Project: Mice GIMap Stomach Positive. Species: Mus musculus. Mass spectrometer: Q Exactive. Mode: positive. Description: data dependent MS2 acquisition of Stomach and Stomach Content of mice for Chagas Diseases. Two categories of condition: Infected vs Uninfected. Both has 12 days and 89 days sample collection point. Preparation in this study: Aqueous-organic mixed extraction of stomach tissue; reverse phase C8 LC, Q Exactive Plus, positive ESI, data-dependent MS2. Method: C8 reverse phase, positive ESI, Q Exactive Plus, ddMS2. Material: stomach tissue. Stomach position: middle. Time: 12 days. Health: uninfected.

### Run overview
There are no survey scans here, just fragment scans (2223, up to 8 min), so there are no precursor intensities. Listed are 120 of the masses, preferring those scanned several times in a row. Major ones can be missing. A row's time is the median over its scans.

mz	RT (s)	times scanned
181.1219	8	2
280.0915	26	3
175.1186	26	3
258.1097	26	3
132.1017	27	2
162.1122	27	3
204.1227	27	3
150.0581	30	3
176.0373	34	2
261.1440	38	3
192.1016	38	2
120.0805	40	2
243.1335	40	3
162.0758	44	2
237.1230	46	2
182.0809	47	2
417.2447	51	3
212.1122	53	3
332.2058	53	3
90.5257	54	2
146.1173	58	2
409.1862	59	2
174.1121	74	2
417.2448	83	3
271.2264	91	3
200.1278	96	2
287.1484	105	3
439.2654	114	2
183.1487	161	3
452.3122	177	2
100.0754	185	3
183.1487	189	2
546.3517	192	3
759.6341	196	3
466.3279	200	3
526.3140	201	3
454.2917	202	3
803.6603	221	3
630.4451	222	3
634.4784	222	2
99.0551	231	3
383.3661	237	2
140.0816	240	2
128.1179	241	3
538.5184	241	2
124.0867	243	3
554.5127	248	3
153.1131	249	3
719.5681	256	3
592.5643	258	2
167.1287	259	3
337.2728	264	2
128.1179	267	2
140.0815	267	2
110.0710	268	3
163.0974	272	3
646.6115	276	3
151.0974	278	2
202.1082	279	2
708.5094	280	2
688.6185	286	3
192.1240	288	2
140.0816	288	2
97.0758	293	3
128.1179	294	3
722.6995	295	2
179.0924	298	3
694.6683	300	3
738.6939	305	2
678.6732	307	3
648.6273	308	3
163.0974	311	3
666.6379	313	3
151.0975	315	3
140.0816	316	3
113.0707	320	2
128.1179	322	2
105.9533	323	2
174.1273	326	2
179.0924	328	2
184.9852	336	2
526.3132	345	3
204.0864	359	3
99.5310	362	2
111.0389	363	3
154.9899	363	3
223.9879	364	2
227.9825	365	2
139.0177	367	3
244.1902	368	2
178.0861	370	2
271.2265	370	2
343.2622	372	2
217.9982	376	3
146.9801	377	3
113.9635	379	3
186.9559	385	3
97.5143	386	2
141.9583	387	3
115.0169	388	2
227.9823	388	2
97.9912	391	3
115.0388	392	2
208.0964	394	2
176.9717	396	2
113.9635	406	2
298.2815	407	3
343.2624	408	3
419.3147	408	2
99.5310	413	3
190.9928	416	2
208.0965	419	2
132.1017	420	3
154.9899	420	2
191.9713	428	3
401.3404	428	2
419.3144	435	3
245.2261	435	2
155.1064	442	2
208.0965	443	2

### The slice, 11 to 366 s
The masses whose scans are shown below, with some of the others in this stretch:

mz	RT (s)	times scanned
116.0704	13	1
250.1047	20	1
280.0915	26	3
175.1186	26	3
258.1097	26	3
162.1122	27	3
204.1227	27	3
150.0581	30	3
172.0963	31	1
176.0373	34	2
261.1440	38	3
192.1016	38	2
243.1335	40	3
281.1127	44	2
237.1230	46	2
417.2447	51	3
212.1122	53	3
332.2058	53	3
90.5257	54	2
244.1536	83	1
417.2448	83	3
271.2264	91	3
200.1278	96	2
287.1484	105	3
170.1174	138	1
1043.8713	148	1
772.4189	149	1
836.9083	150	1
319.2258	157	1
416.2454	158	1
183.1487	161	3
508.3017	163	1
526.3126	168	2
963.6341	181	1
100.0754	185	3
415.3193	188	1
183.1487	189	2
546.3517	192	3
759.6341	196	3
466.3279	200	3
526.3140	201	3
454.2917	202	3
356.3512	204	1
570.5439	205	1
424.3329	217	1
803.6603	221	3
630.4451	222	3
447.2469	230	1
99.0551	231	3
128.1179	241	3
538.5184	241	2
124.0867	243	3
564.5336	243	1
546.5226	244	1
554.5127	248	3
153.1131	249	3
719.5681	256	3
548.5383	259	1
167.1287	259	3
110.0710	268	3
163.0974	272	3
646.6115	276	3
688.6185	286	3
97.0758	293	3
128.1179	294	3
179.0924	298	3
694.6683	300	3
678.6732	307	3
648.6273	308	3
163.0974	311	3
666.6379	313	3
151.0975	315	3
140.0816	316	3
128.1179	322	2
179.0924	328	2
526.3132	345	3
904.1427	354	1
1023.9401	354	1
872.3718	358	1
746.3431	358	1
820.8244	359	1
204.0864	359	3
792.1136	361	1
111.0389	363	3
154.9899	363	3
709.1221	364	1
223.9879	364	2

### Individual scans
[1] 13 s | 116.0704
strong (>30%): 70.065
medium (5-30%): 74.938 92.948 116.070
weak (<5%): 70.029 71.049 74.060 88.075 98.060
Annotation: Ion formula C5H10NO2+; adduct and structure open. Possibly formed in the source. (p = 1.00).
Assigned peaks:
  116.070 C5H10NO2+ precursor
  70.065 C4H8N+ (loss of CH2O2)

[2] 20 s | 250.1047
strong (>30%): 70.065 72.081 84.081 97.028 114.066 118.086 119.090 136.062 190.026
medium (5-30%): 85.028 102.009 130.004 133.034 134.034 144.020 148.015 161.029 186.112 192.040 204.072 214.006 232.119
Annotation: Ion formula C11H17NNaO4+; adduct and structure open. Another ion of the same compound would help confirm this. (p = 0.93).
Assigned peaks:
  186.112 C9H16NO3+ (loss of C2HNaO)
  118.086 C5H12NO2+
  97.028 C5H5O2+
  85.028 C4H5O2+
  84.081 C5H10N+
  72.081 C4H10N+
  70.065 C4H8N+

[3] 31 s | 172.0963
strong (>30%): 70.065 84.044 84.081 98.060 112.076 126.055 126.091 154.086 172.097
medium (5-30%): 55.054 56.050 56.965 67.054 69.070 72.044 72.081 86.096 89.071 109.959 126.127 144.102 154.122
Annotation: Ion formula probably C8H14NO3+. (p = 0.69).
Assigned peaks:
  172.097 C8H14NO3+ precursor
  154.086 C8H12NO2+ (loss of H2O)
  144.102 C7H14NO2+ (loss of CO)
  126.091 C7H12NO+ (loss of CH2O2)
  126.055 C6H8NO2+ (loss of C2H6O)
  112.076 C6H10NO+ (loss of C2H4O2)
  98.060 C5H8NO+ (loss of C3H6O2)
  86.096 C5H12N+ (loss of C3H2O3)
  84.081 C5H10N+ (loss of C3H4O3)
  84.044 C4H6NO+ (loss of C4H8O2)
  72.081 C4H10N+
  72.044 C3H6NO+
  70.065 C4H8N+
  69.070 C5H9+
  67.054 C5H7+
  56.050 C3H6N+
  55.054 C4H7+

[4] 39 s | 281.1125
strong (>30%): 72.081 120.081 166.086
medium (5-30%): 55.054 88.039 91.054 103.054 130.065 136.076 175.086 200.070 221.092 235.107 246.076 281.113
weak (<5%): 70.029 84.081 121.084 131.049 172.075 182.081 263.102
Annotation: Tentative: Asp-Phe (C13H16N2O5, [M+H]+), C(=O)(O)C(Cc1ccccc1)N=C(O)C(N)CC(=O)O, or a close isomer.
Assigned peaks:
  281.113 C13H17N2O5+ precursor
  263.102 C13H15N2O4+ (loss of H2O)
  246.076 C13H12NO4+ (loss of H2O + NH3)
  235.107 C12H15N2O3+ (loss of CH2O2)
  221.092 C11H13N2O3+ (loss of C2H4O2)
  200.070 C12H10NO2+
  175.086 C10H11N2O+
  172.075 C11H10NO+
  166.086 C9H12NO2+
  131.049 C9H7O+
  130.065 C9H8N+
  120.081 C8H10N+
  103.054 C8H7+
  91.054 C7H7+
  88.039 C3H6NO2+
  70.029 C3H4NO+

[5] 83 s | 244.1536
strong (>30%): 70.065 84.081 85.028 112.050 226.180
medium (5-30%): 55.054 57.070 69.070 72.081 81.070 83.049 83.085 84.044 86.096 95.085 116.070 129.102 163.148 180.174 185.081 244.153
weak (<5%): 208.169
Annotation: Lipid: CAR 5:1 (C12H21NO4, [M+H]+).
Assigned peaks:
  244.153 C12H22NO4+ precursor
  185.081 C9H13O4+ (loss of C3H9N)
  116.070 C5H10NO2+
  95.085 C7H11+
  86.096 C5H12N+
  85.028 C4H5O2+
  84.081 C5H10N+
  84.044 C4H6NO+
  83.085 C6H11+
  83.049 C5H7O+
  81.070 C6H9+
  72.081 C4H10N+
  70.065 C4H8N+
  69.070 C5H9+
  57.070 C4H9+
  55.054 C4H7+

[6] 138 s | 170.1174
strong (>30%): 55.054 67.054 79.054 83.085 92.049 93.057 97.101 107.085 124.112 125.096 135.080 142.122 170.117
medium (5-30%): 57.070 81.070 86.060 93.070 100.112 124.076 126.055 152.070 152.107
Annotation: Ion formula C9H16NO2+; adduct and structure open. (p = 1.00).
Assigned peaks:
  170.117 C9H16NO2+ precursor
  152.107 C9H14NO+ (loss of H2O)
  142.122 C8H16NO+ (loss of CO)
  135.080 C9H11O+ (loss of H2O + NH3)
  126.055 C6H8NO2+ (loss of C3H8)
  125.096 C8H13O+ (loss of CH3NO)
  124.112 C8H14N+ (loss of CH2O2)
  124.076 C7H10NO+ (loss of C2H6O)
  107.085 C8H11+ (loss of CH5NO2)
  100.112 C6H14N+ (loss of C3H2O2)
  97.101 C7H13+ (loss of C2H3NO2)
  93.070 C7H9+ (loss of C2H7NO2)
  93.057 C6H7N+•
  92.049 C6H6N+
  86.060 C4H8NO+ (loss of C5H8O)
  83.085 C6H11+ (loss of C3H5NO2)
  81.070 C6H9+ (loss of C3H7NO2)
  79.054 C6H7+ (loss of C3H9NO2)
  67.054 C5H7+
  57.070 C4H9+
  55.054 C4H7+

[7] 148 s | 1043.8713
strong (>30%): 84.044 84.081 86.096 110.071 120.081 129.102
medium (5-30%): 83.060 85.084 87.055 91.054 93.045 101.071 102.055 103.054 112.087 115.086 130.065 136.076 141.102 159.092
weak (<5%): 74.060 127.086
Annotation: Fragments with one fitting formula: 159.092 C10H11N2+, 141.102 C7H13N2O+, 136.076 C8H10NO+, 130.065 C9H8N+, 129.102 C6H13N2O+, 120.081 C8H10N+, 115.086 C5H11N2O+, 112.087 C5H10N3+, 110.071 C5H8N3+, 103.054 C8H7+, 102.055 C4H8NO2+, 101.071 C4H9N2O+, 93.045 C5H5N2+, 91.054 C7H7+, 87.055 C3H7N2O+, 86.096 C5H12N+, 84.081 C5H10N+, 84.044 C4H6NO+, 83.060 C4H7N2+. Commonly read as 136.076 (tyrosine immonium), 120.081 (phenylalanine immonium), 110.071 (histidine immonium), though other structures fit.

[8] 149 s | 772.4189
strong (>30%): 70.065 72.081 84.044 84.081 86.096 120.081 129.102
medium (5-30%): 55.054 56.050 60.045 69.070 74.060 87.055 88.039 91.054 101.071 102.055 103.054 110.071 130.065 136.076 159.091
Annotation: Fragments with one fitting formula: 159.091 C10H11N2+, 136.076 C8H10NO+, 130.065 C9H8N+, 129.102 C6H13N2O+, 120.081 C8H10N+, 110.071 C5H8N3+, 103.054 C8H7+, 102.055 C4H8NO2+, 101.071 C4H9N2O+, 91.054 C7H7+, 88.039 C3H6NO2+, 87.055 C3H7N2O+, 86.096 C5H12N+, 84.081 C5H10N+, 84.044 C4H6NO+, 74.060 C3H8NO+, 72.081 C4H10N+, 70.065 C4H8N+, 69.070 C5H9+, 60.045 C2H6NO+, 56.050 C3H6N+, 55.054 C4H7+. Commonly read as 136.076 (tyrosine immonium), 120.081 (phenylalanine immonium), 110.071 (histidine immonium), though other structures fit.

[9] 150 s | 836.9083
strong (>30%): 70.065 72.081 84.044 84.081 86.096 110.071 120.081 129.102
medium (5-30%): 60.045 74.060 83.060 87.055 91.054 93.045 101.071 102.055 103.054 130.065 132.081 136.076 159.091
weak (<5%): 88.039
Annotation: Fragments with one fitting formula: 159.091 C10H11N2+, 136.076 C8H10NO+, 132.081 C9H10N+, 130.065 C9H8N+, 129.102 C6H13N2O+, 120.081 C8H10N+, 110.071 C5H8N3+, 103.054 C8H7+, 102.055 C4H8NO2+, 101.071 C4H9N2O+, 93.045 C5H5N2+, 91.054 C7H7+, 87.055 C3H7N2O+, 86.096 C5H12N+, 84.081 C5H10N+, 84.044 C4H6NO+, 83.060 C4H7N2+, 74.060 C3H8NO+, 72.081 C4H10N+, 70.065 C4H8N+, 60.045 C2H6NO+. Commonly read as 136.076 (tyrosine immonium), 120.081 (phenylalanine immonium), 110.071 (histidine immonium), though other structures fit.

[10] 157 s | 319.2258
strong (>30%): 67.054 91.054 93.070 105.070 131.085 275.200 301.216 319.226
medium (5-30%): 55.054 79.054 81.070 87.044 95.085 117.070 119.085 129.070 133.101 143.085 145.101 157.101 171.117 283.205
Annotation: Ion formula C20H31O3+; adduct and structure open. (p = 1.00).
Assigned peaks:
  319.226 C20H31O3+ precursor
  301.216 C20H29O2+ (loss of H2O)
  283.205 C20H27O+ (loss of 2 H2O)
  275.200 C18H27O2+ (loss of C2H4O)
  171.117 C13H15+
  157.101 C12H13+
  145.101 C11H13+
  143.085 C11H11+
  133.101 C10H13+
  131.085 C10H11+
  129.070 C10H9+
  119.085 C9H11+
  117.070 C9H9+
  105.070 C8H9+
  95.085 C7H11+
  93.070 C7H9+
  91.054 C7H7+
  87.044 C4H7O2+
  81.070 C6H9+
  79.054 C6H7+
  67.054 C5H7+
  55.054 C4H7+

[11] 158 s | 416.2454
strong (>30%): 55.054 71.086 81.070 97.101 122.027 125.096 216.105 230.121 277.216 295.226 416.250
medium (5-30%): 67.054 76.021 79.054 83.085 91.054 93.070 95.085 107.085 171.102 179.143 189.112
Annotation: Ion C21H38NO5S+, likely [M+H]+ of C21H37NO5S; structure open. (p = 0.75).
Assigned peaks:
  416.250 C21H38NO5S+ precursor
  295.226 C18H31O3+
  277.216 C18H29O2+
  230.121 C11H20NO2S+
  216.105 C10H18NO2S+
  189.112 C9H17O4+
  179.143 C12H19O+
  171.102 C9H15O3+
  125.096 C8H13O+
  122.027 C3H8NO2S+
  107.085 C8H11+
  97.101 C7H13+
  95.085 C7H11+
  93.070 C7H9+
  91.054 C7H7+
  83.085 C6H11+
  81.070 C6H9+
  79.054 C6H7+
  76.021 C2H6NS+
  71.086 C5H11+
  67.054 C5H7+
  55.054 C4H7+

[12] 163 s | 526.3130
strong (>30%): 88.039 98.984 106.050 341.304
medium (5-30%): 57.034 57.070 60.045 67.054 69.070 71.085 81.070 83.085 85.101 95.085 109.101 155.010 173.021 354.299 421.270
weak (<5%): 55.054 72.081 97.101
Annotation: Lipid LPS 18:0 (C24H48NO9P, [M+H]+); chains and positions are not fixed. (p = 0.95).
Assigned peaks:
  421.270 C21H42O6P+
  354.299 C21H40NO3+
  341.304 C21H41O3+
  173.021 C3H10O6P+
  155.010 C3H8O5P+
  109.101 C8H13+
  106.050 C3H8NO3+
  98.984 H4O4P+
  97.101 C7H13+
  95.085 C7H11+
  88.039 C3H6NO2+
  85.101 C6H13+
  83.085 C6H11+
  81.070 C6H9+
  72.081 C4H10N+
  71.085 C5H11+
  69.070 C5H9+
  67.054 C5H7+
  60.045 C2H6NO+
  57.070 C4H9+
  57.034 C3H5O+
  55.054 C4H7+

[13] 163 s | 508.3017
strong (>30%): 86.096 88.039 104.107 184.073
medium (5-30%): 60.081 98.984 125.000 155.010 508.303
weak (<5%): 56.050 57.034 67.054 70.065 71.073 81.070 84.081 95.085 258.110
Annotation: Elutes with scan 12, and together they fit one molecule, C24H48NO9P, as [M+H]+ there and [M+H-H2O]+ here. The ion is then C24H47NO8P+.
Assigned peaks:
  508.303 C24H47NO8P+ precursor
  184.073 C5H15NO4P+
  155.010 C3H8O5P+
  125.000 C2H6O4P+
  104.107 C5H14NO+
  98.984 H4O4P+
  88.039 C3H6NO2+
  86.096 C5H12N+
  70.065 C4H8N+
  60.081 C3H10N+

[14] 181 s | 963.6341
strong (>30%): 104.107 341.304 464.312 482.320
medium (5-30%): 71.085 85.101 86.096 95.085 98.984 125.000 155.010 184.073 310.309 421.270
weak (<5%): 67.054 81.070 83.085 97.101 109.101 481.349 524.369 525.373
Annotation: Ion formula C46H97N2O14P2+; adduct and structure open. (p = 0.96).
Assigned peaks:
  464.312 C23H47NO6P+
  341.304 C21H41O3+
  310.309 C20H40NO+
  184.073 C5H15NO4P+
  155.010 C3H8O5P+
  125.000 C2H6O4P+
  104.107 C5H14NO+
  98.984 H4O4P+
  95.085 C7H11+
  86.096 C5H12N+
  85.101 C6H13+
  81.070 C6H9+
  71.085 C5H11+

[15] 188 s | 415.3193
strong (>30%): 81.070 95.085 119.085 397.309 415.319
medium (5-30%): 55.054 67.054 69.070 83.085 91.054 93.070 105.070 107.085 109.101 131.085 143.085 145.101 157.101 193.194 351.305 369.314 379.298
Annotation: Ion formula C27H43O3+; adduct and structure open. (p = 0.97).
Assigned peaks:
  415.319 C27H43O3+ precursor
  397.309 C27H41O2+ (loss of H2O)
  379.298 C27H39O+ (loss of 2 H2O)
  369.314 C26H41O+ (loss of CH2O2)
  351.305 C26H39+ (loss of CH2O2 + H2O)
  193.194 C14H25+
  157.101 C12H13+
  145.101 C11H13+
  143.085 C11H11+
  131.085 C10H11+
  119.085 C9H11+
  109.101 C8H13+
  107.085 C8H11+
  105.070 C8H9+
  95.085 C7H11+
  93.070 C7H9+
  91.054 C7H7+
  83.085 C6H11+
  81.070 C6H9+
  69.070 C5H9+
  67.054 C5H7+
  55.054 C4H7+

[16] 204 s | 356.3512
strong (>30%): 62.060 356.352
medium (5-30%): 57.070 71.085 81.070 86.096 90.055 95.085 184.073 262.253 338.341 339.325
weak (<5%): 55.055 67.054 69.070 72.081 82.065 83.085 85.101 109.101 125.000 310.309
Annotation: Level 3: NAE 20:0 | C22H45NO2 | [M+H]+.
Assigned peaks:
  356.352 C22H46NO2+ precursor
  339.325 C22H43O2+ (loss of NH3)
  338.341 C22H44NO+ (loss of H2O)
  95.085 C7H11+
  90.055 C3H8NO2+
  81.070 C6H9+
  71.085 C5H11+
  69.070 C5H9+
  67.054 C5H7+
  62.060 C2H8NO+
  57.070 C4H9+

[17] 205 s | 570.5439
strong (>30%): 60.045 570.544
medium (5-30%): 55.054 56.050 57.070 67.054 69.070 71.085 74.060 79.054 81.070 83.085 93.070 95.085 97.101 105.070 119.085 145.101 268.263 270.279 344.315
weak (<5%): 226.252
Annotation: Best formula C35H71NO4 as [M+H]+; not identified further.
Assigned peaks:
  570.544 C35H72NO4+ precursor
  344.315 C20H42NO3+
  270.279 C17H36NO+
  268.263 C17H34NO+
  226.252 C15H32N+
  145.101 C11H13+
  119.085 C9H11+
  105.070 C8H9+
  97.101 C7H13+
  95.085 C7H11+
  93.070 C7H9+
  83.085 C6H11+
  81.070 C6H9+
  79.054 C6H7+
  74.060 C3H8NO+
  71.085 C5H11+
  69.070 C5H9+
  67.054 C5H7+
  60.045 C2H6NO+
  57.070 C4H9+
  56.050 C3H6N+
  55.054 C4H7+

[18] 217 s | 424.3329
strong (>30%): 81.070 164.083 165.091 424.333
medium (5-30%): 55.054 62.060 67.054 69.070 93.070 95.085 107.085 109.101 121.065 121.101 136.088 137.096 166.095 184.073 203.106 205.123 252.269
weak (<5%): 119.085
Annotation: Precursor ion composition C29H44O2+; no structure assigned.
Assigned peaks:
  424.333 C29H44O2+ precursor
  205.123 C13H17O2+
  203.106 C13H15O2+
  165.091 C10H13O2+
  164.083 C10H12O2+•
  137.096 C9H13O+
  121.101 C9H13+
  121.065 C8H9O+
  119.085 C9H11+
  109.101 C8H13+
  107.085 C8H11+
  95.085 C7H11+
  93.070 C7H9+
  81.070 C6H9+
  69.070 C5H9+
  67.054 C5H7+
  55.054 C4H7+

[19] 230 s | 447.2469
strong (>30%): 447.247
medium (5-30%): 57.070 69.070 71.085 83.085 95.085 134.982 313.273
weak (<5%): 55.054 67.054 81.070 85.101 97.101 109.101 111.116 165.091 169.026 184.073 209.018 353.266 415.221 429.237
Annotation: Ion C20H41NaO7P+, likely [M+Na]+ of C20H41O7P; structure open. (p = 0.93). Class: Glycerophospholipids.
Possible structures for C20H41O7P [M+Na]+ (probability):
  CCCCCCCCCCCCCCCC(=O)OCC(O)COP(=O)(O)OC 51%
  CCCCCCCCCCCCCCCC(=O)OC(CO)COP(=O)(O)OC (in silico) 5%
  none of these 44%
Assigned peaks:
  447.247 C20H41NaO7P+ precursor
  429.237 C20H39NaO6P+ (loss of H2O)
  415.221 C19H37NaO6P+ (loss of CH4O)
  353.266 C19H38NaO4+ (loss of CH3O3P)
  313.273 C19H37O3+
  209.018 C4H11NaO6P+
  165.091 C10H13O2+
  134.982 CH5NaO4P+
  111.116 C8H15+
  109.101 C8H13+
  97.101 C7H13+
  95.085 C7H11+
  85.101 C6H13+
  83.085 C6H11+
  81.070 C6H9+
  71.085 C5H11+
  69.070 C5H9+
  67.054 C5H7+
  57.070 C4H9+
  55.054 C4H7+

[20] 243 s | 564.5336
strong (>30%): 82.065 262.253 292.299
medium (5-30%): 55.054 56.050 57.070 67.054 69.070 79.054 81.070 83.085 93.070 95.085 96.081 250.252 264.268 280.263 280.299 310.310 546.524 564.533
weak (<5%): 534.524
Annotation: Tentatively the lipid Cer 36:2;O2 (C36H69NO3, [M+H]+). (p = 0.53).
Assigned peaks:
  564.533 C36H70NO3+ precursor
  546.524 C36H68NO2+ (loss of H2O)
  534.524 C35H68NO2+ (loss of CH2O)
  310.310 C20H40NO+
  292.299 C20H38N+
  280.299 C19H38N+
  280.263 C18H34NO+
  264.268 C18H34N+
  262.253 C18H32N+
  250.252 C17H32N+
  96.081 C6H10N+
  95.085 C7H11+
  93.070 C7H9+
  83.085 C6H11+
  82.065 C5H8N+
  81.070 C6H9+
  79.054 C6H7+
  69.070 C5H9+
  67.054 C5H7+
  57.070 C4H9+
  56.050 C3H6N+
  55.054 C4H7+

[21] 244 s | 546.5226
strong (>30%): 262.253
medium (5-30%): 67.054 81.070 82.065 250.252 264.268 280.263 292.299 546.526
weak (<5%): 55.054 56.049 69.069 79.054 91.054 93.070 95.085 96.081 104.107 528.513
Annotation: Appears at about the same time as scan 20, and the two masses fit one molecule, C36H69NO3, as [M+H]+ there and [M+H-H2O]+ here. The ion is then C36H68NO2+.
Assigned peaks:
  546.526 C36H68NO2+ precursor
  292.299 C20H38N+
  280.263 C18H34NO+
  264.268 C18H34N+
  262.253 C18H32N+
  250.252 C17H32N+
  104.107 C5H14NO+
  96.081 C6H10N+
  95.085 C7H11+
  93.070 C7H9+
  82.065 C5H8N+
  81.070 C6H9+
  79.054 C6H7+
  67.054 C5H7+
  56.049 C3H6N+

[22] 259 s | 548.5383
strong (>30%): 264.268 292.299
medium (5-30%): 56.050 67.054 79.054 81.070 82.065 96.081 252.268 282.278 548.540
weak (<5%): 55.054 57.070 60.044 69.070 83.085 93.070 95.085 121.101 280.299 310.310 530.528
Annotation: Fragments are those of a ceramide. Mass fits Cer 36:1;O2, C36H71NO3, as [M+H-H2O]+.
Assigned peaks:
  548.540 C36H70NO2+ precursor
  292.299 C20H38N+
  282.278 C18H36NO+
  264.268 C18H34N+
  252.268 C17H34N+
  96.081 C6H10N+
  95.085 C7H11+
  93.070 C7H9+
  82.065 C5H8N+
  81.070 C6H9+
  79.054 C6H7+
  67.054 C5H7+
  57.070 C4H9+
  56.050 C3H6N+

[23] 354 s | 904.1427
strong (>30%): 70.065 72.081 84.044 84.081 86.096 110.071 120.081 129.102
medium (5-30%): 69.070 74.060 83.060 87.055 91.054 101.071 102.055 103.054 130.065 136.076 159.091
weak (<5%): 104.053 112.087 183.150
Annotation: Fragments with one fitting formula: 159.091 C10H11N2+, 136.076 C8H10NO+, 130.065 C9H8N+, 129.102 C6H13N2O+, 120.081 C8H10N+, 110.071 C5H8N3+, 103.054 C8H7+, 102.055 C4H8NO2+, 101.071 C4H9N2O+, 91.054 C7H7+, 87.055 C3H7N2O+, 86.096 C5H12N+, 84.081 C5H10N+, 84.044 C4H6NO+, 83.060 C4H7N2+, 74.060 C3H8NO+, 72.081 C4H10N+, 70.065 C4H8N+, 69.070 C5H9+. Commonly read as 136.076 (tyrosine immonium), 120.081 (phenylalanine immonium), 110.071 (histidine immonium), though other structures fit.

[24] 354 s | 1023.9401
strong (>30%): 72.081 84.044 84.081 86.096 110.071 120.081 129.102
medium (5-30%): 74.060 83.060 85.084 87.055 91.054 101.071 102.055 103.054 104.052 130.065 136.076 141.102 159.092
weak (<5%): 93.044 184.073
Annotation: Fragments with one fitting formula: 159.092 C10H11N2+, 141.102 C7H13N2O+, 136.076 C8H10NO+, 130.065 C9H8N+, 129.102 C6H13N2O+, 120.081 C8H10N+, 110.071 C5H8N3+, 103.054 C8H7+, 102.055 C4H8NO2+, 101.071 C4H9N2O+, 91.054 C7H7+, 87.055 C3H7N2O+, 86.096 C5H12N+, 84.081 C5H10N+, 84.044 C4H6NO+, 83.060 C4H7N2+, 74.060 C3H8NO+, 72.081 C4H10N+. Commonly read as 136.076 (tyrosine immonium), 120.081 (phenylalanine immonium), 110.071 (histidine immonium), though other structures fit.

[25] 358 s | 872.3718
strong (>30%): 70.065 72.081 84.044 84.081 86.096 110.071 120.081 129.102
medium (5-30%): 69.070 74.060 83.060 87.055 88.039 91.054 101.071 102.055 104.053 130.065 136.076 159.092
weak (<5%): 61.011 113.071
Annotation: Fragments with one fitting formula: 159.092 C10H11N2+, 136.076 C8H10NO+, 130.065 C9H8N+, 129.102 C6H13N2O+, 120.081 C8H10N+, 110.071 C5H8N3+, 102.055 C4H8NO2+, 101.071 C4H9N2O+, 91.054 C7H7+, 88.039 C3H6NO2+, 87.055 C3H7N2O+, 86.096 C5H12N+, 84.081 C5H10N+, 84.044 C4H6NO+, 83.060 C4H7N2+, 74.060 C3H8NO+, 72.081 C4H10N+, 70.065 C4H8N+, 69.070 C5H9+. Commonly read as 136.076 (tyrosine immonium), 120.081 (phenylalanine immonium), 110.071 (histidine immonium), though other structures fit.

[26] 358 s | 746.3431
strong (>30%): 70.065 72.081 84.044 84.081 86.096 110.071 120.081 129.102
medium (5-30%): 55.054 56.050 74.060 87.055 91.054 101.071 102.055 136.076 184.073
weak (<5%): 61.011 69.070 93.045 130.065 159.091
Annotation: Fragments with one fitting formula: 136.076 C8H10NO+, 129.102 C6H13N2O+, 120.081 C8H10N+, 110.071 C5H8N3+, 102.055 C4H8NO2+, 101.071 C4H9N2O+, 91.054 C7H7+, 87.055 C3H7N2O+, 86.096 C5H12N+, 84.081 C5H10N+, 84.044 C4H6NO+, 74.060 C3H8NO+, 72.081 C4H10N+, 70.065 C4H8N+, 56.050 C3H6N+, 55.054 C4H7+. Commonly read as 136.076 (tyrosine immonium), 120.081 (phenylalanine immonium), 110.071 (histidine immonium), though other structures fit.

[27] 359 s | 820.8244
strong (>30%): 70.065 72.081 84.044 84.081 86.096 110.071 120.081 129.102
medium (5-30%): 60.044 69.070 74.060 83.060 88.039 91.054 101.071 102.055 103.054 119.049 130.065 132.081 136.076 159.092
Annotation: Fragments with one fitting formula: 159.092 C10H11N2+, 136.076 C8H10NO+, 132.081 C9H10N+, 130.065 C9H8N+, 129.102 C6H13N2O+, 120.081 C8H10N+, 110.071 C5H8N3+, 103.054 C8H7+, 102.055 C4H8NO2+, 101.071 C4H9N2O+, 91.054 C7H7+, 88.039 C3H6NO2+, 86.096 C5H12N+, 84.081 C5H10N+, 84.044 C4H6NO+, 83.060 C4H7N2+, 74.060 C3H8NO+, 72.081 C4H10N+, 70.065 C4H8N+, 69.070 C5H9+, 60.044 C2H6NO+. Commonly read as 136.076 (tyrosine immonium), 120.081 (phenylalanine immonium), 110.071 (histidine immonium), though other structures fit.

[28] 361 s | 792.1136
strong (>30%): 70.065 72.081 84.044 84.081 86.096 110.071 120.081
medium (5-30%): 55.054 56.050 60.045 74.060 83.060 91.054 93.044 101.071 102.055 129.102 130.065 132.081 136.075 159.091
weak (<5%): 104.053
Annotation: Fragments with one fitting formula: 159.091 C10H11N2+, 136.075 C8H10NO+, 132.081 C9H10N+, 130.065 C9H8N+, 129.102 C6H13N2O+, 120.081 C8H10N+, 110.071 C5H8N3+, 102.055 C4H8NO2+, 101.071 C4H9N2O+, 93.044 C5H5N2+, 91.054 C7H7+, 86.096 C5H12N+, 84.081 C5H10N+, 84.044 C4H6NO+, 83.060 C4H7N2+, 74.060 C3H8NO+, 72.081 C4H10N+, 70.065 C4H8N+, 60.045 C2H6NO+, 56.050 C3H6N+, 55.054 C4H7+. Commonly read as 136.075 (tyrosine immonium), 120.081 (phenylalanine immonium), 110.071 (histidine immonium), though other structures fit.

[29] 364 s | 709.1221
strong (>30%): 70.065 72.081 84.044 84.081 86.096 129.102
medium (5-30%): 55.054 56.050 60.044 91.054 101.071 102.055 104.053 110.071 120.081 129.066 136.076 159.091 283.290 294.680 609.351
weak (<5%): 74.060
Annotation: Fragments with one fitting formula: 159.091 C10H11N2+, 136.076 C8H10NO+, 129.102 C6H13N2O+, 129.066 C5H9N2O2+, 120.081 C8H10N+, 110.071 C5H8N3+, 102.055 C4H8NO2+, 101.071 C4H9N2O+, 91.054 C7H7+, 86.096 C5H12N+, 84.081 C5H10N+, 84.044 C4H6NO+, 72.081 C4H10N+, 70.065 C4H8N+, 60.044 C2H6NO+, 56.050 C3H6N+, 55.054 C4H7+. Commonly read as 120.081 (phenylalanine immonium), 110.071 (histidine immonium), 86.096 (leucine or isoleucine immonium), though other structures fit.

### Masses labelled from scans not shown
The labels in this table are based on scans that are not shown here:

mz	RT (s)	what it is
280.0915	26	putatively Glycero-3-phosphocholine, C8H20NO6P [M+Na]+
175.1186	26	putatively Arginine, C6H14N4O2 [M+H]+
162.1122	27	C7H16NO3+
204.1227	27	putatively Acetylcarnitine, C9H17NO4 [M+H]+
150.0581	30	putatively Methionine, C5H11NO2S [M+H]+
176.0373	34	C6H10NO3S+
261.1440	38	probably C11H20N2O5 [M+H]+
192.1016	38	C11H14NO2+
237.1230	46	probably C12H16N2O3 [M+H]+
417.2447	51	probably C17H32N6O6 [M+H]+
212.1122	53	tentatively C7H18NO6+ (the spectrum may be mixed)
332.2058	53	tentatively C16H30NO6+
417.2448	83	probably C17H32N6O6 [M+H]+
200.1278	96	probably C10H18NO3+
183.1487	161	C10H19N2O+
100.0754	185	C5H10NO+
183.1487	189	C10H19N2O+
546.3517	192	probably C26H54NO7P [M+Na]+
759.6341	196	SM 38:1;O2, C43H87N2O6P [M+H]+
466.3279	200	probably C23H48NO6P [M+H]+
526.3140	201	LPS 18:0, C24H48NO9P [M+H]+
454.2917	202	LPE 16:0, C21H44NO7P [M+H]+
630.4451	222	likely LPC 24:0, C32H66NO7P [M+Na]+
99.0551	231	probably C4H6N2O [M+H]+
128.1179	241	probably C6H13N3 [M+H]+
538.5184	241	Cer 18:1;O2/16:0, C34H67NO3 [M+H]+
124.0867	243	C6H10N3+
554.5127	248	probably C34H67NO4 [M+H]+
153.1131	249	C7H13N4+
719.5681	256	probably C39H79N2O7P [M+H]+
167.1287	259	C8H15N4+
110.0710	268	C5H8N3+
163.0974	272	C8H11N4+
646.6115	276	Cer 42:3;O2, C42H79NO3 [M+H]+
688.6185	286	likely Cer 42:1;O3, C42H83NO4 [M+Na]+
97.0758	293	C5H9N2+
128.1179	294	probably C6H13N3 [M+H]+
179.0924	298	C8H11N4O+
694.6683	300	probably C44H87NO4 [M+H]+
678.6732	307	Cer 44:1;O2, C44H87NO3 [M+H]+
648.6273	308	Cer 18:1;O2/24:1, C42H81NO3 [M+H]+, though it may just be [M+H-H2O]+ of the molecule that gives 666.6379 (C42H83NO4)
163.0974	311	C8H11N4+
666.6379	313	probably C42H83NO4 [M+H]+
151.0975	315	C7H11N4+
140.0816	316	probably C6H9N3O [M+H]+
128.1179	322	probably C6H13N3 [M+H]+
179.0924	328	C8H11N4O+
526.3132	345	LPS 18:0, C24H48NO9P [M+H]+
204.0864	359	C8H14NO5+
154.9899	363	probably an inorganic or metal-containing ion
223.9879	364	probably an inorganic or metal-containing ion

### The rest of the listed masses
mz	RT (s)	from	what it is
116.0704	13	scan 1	C5H10NO2+
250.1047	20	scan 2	probably C11H17NNaO4+
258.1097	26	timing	probably [M+H]+ of the molecule that gives 280.0915 (putatively Glycero-3-phosphocholine)
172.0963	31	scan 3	tentatively C8H14NO3+
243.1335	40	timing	probably [M+H-H2O]+ of the molecule that gives 261.1440 (C11H20N2O5)
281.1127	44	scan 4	tentatively Asp-Phe or an isomer, C13H16N2O5 [M+H]+
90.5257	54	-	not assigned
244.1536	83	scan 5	CAR 5:1, C12H21NO4 [M+H]+
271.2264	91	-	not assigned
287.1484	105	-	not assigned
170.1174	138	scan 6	C9H16NO2+
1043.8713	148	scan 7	not assigned
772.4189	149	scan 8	not assigned
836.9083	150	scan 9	not assigned
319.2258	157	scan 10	C20H31O3+
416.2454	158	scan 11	probably C21H37NO5S [M+H]+
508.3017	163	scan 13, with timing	probably [M+H-H2O]+ of the molecule that gives 526.3126 (LPS 18:0)
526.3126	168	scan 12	LPS 18:0, C24H48NO9P [M+H]+
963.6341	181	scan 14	C46H97N2O14P2+
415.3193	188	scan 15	C27H43O3+
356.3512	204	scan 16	NAE 20:0, C22H45NO2 [M+H]+
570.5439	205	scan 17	probably C35H71NO4 [M+H]+
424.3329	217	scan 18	C29H44O2+
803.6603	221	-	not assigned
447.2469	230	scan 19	probably C20H41O7P [M+Na]+
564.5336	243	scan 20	tentatively Cer 36:2;O2, C36H69NO3 [M+H]+
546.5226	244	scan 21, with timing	probably [M+H-H2O]+ of the molecule that gives 564.5336 (tentatively Cer 36:2;O2)
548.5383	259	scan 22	Cer 36:1;O2, C36H71NO3 [M+H-H2O]+
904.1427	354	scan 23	not assigned
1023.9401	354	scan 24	not assigned
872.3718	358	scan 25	not assigned
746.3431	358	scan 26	not assigned
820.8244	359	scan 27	not assigned
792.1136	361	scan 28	not assigned
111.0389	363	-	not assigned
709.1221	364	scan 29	not assigned

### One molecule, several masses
- At 26 s, 2 masses probably come from one molecule, putatively Glycero-3-phosphocholine (C8H20NO6P): 280.0915 [M+Na]+ and 258.1097 [M+H]+.
- At 38 s, 2 masses probably come from one molecule, C11H20N2O5: 261.1440 [M+H]+ and 243.1335 [M+H-H2O]+.
- At 168 s, 2 masses probably come from one molecule, LPS 18:0 (C24H48NO9P): 526.3126 [M+H]+ and 508.3017 [M+H-H2O]+.
- At 243 s, 2 masses probably come from one molecule, tentatively Cer 36:2;O2 (C36H69NO3): 564.5336 [M+H]+ and 546.5226 [M+H-H2O]+.